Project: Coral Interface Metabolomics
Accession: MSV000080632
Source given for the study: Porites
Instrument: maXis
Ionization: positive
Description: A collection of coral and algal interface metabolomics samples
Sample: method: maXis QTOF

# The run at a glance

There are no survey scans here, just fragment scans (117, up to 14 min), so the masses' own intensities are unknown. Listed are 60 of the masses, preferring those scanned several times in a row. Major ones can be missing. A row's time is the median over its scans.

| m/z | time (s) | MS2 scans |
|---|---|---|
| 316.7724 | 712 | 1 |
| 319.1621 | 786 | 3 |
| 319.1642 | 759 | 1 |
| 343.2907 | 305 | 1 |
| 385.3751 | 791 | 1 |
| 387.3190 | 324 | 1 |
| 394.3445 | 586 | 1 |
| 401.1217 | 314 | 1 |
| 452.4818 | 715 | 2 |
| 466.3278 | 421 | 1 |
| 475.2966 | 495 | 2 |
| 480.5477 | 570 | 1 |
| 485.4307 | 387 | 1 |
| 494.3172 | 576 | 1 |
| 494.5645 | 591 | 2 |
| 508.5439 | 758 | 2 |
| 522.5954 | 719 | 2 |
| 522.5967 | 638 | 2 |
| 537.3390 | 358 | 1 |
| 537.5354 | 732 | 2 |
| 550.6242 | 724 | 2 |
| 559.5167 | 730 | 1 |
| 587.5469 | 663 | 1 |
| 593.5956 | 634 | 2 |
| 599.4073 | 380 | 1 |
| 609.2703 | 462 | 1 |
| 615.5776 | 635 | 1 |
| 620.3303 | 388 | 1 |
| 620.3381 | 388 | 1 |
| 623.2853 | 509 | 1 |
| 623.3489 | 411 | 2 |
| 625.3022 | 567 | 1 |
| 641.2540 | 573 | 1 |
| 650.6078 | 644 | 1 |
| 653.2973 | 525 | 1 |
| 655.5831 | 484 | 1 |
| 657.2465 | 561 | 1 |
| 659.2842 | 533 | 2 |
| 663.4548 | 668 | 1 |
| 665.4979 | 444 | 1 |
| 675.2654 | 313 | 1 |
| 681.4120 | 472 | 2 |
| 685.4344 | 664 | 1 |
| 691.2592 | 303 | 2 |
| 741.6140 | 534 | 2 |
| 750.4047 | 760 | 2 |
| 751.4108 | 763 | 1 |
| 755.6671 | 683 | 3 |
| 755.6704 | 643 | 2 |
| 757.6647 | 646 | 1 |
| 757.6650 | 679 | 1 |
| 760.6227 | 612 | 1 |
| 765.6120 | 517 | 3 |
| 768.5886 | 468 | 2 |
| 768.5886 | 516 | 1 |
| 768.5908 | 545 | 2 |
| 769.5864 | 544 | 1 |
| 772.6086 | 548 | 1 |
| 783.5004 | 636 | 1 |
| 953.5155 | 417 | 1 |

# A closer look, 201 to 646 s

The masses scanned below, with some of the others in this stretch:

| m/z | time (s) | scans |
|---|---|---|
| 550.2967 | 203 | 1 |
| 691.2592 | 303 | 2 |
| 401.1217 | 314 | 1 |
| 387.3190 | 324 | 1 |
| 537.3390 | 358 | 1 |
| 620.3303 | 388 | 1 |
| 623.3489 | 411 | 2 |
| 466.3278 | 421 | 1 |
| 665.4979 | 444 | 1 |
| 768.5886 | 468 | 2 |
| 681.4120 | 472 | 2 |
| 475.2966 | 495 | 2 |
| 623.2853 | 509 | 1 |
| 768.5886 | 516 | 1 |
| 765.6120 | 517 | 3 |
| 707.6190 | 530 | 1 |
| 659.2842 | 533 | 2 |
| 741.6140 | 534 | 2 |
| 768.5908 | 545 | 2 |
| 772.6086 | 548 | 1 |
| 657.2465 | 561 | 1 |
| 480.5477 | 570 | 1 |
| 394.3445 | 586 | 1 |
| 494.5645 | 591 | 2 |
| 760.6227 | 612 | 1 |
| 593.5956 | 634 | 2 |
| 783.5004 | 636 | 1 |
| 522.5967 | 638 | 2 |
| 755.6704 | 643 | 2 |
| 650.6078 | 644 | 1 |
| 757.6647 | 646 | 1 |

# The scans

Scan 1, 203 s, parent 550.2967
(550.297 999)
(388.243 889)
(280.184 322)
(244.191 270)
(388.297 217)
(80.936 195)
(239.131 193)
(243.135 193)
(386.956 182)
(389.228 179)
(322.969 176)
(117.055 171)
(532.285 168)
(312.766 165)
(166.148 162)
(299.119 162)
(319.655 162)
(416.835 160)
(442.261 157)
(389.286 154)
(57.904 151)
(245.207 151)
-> Precursor loses H2O to 532.285, C6H10O5 to 388.243. Small ions: 117.055 C5H9O3+.

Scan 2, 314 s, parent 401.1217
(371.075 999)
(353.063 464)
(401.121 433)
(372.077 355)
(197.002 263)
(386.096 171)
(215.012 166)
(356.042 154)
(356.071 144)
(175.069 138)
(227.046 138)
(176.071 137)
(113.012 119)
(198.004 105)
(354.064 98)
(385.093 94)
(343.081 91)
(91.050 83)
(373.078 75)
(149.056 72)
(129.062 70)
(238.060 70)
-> Ion formula C21H21O8+; adduct and structure open.

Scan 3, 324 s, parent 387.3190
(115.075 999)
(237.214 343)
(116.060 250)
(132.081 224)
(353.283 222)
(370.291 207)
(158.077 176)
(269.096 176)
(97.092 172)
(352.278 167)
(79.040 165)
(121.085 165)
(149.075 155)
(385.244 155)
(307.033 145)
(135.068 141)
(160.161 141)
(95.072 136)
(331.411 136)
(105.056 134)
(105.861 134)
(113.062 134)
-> Small ions: 132.081 C9H10N+, 121.085 C5H13O3+.

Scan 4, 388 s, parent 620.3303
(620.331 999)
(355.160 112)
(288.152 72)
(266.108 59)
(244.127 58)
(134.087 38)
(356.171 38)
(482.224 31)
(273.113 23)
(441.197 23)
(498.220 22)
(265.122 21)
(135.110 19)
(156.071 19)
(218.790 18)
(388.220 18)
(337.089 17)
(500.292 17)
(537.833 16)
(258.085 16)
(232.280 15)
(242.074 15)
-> Likely Yanucamide A, C#CCCCC1OC(=O)CCNC(=O)C(Cc2ccccc2)N(C)C(=O)C(C(C)C)OC(=O)C(C(C)C)NC(=O)C1(C)C (C33H47N3O7, [M+Na]+). Likely class: Peptidomimetics.
Peak assignments:
- 242.074 = C7H13N3NaO5+
- 244.127 = C8H19N3NaO4+
- 258.085 = C11H13N3NaO3+
- 265.122 = C18H17O2+
- 266.108 = C21H14+•
- 273.113 = C16H17O4+
- 288.152 = C10H23N3NaO5+
- 356.171 = C17H26NO7+
- 388.220 = C19H31N3NaO4+
- 441.197 = C22H30N2NaO6+
- 482.224 = C24H33N3NaO6+
- 498.220 = C24H33N3NaO7+
- 500.292 = C31H38N3O3+
- 620.331 = C33H47N3NaO7+ (precursor)
Possible structures for C33H47N3O7 [M+Na]+ (probability):
- Yanucamide A, C#CCCCC1OC(=O)CCNC(=O)C(Cc2ccccc2)N(C)C(=O)C(C(C)C)OC(=O)C(C(C)C)NC(=O)C1(C)C (0.71)
- something else (0.29)

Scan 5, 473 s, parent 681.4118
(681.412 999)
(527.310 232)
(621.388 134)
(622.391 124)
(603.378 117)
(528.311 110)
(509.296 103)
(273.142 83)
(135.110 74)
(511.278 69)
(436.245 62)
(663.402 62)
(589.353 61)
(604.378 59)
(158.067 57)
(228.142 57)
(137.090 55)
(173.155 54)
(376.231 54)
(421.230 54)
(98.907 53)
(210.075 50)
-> Ion formula probably C42H58NaO6+. The call may need more than this one scan.

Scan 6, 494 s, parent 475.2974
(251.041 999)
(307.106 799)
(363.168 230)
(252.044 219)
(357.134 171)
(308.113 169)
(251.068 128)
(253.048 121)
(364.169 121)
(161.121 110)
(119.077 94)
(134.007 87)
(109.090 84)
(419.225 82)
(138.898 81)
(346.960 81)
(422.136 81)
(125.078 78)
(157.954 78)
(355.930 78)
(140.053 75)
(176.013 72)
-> Ion formula probably C28H44O4P+. Some main peaks are unassigned, so the spectrum may be mixed.

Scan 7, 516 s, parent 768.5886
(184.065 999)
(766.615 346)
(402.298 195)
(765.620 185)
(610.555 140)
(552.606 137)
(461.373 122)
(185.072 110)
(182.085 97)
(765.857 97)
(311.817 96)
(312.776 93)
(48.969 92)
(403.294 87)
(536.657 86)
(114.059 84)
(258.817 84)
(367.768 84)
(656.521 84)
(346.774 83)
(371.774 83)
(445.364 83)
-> Ion formula probably C44H83NO7P+.
Peak assignments:
- 552.606 = C37H78NO+
- 610.555 = C41H72NO2+

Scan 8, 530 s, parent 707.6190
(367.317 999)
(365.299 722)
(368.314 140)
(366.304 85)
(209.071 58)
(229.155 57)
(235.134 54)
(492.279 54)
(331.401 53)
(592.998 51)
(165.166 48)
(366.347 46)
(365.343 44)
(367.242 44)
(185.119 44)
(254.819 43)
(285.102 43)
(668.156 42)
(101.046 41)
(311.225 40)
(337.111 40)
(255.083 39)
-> Ion formula probably C42H84NaO6+. This scan alone may not settle the call.
Peak assignments:
- 365.343 = C24H45O2+
- 367.317 = C21H44NaO3+
Possible structures for C21H42O3 [2M+Na]+ (probability):
- Propylene glycol monostearate, CCCCCCCCCCCCCCCCCC(=O)OCC(C)O (0.12)
- something else (0.88)

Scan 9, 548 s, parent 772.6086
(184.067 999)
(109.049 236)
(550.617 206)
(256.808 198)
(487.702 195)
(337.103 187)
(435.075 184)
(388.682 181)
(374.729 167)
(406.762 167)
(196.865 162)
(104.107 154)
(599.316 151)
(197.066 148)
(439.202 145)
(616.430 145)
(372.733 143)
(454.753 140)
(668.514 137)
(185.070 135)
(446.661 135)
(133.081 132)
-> Small ions: 109.049 C3H9O4+, 104.107 C5H14NO+.

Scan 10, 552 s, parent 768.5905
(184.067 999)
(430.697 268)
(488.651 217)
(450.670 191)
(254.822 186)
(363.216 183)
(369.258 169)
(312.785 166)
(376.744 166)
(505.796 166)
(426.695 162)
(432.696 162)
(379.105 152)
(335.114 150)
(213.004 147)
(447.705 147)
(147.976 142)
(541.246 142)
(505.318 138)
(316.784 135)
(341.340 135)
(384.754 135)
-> Ion formula probably C44H83NO7P+. This scan alone may not settle the call. Some main peaks are unassigned, so the spectrum may be mixed.

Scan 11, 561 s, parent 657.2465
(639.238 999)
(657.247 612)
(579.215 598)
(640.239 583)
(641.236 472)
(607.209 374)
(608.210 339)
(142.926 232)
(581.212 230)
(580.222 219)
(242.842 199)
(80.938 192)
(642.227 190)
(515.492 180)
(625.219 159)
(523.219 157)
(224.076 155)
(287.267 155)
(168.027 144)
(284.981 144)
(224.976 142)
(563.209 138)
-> Precursor loses H2O to 639.238, CH4O to 625.219.

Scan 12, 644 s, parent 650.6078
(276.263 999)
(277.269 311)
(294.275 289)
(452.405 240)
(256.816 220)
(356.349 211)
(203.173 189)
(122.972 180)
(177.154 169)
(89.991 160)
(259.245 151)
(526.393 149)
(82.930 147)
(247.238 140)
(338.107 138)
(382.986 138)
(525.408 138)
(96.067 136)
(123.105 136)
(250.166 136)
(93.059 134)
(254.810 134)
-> Ion formula probably C41H80NO4+. Some main peaks are unassigned, so the spectrum may be mixed.

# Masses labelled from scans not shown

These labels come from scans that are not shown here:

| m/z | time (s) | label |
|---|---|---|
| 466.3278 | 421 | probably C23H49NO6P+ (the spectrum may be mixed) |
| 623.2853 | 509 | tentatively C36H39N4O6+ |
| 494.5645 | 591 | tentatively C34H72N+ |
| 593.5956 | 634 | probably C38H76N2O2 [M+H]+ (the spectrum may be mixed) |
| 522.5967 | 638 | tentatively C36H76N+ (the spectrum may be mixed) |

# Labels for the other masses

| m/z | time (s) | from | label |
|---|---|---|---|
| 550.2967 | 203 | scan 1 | unknown |
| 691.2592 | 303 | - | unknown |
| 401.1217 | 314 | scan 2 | probably C21H21O8+ |
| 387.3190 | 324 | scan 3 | unknown |
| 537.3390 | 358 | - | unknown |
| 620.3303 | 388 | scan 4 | likely Yanucamide A, C33H47N3O7 [M+Na]+ |
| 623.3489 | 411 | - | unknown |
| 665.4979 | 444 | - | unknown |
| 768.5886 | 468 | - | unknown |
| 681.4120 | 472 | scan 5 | tentatively C42H58NaO6+ |
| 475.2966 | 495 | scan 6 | tentatively C28H44O4P+ (the spectrum may be mixed) |
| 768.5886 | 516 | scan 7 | tentatively C44H83NO7P+ |
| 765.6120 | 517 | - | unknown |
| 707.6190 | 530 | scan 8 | tentatively C42H84NaO6+ |
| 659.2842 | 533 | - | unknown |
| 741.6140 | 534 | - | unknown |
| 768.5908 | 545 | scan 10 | tentatively C44H83NO7P+ (the spectrum may be mixed) |
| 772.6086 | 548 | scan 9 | unknown |
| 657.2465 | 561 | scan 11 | unknown |
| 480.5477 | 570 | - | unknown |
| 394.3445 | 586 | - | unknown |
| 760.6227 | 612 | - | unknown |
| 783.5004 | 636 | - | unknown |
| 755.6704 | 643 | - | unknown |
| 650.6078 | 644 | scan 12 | tentatively C41H80NO4+ (the spectrum may be mixed) |
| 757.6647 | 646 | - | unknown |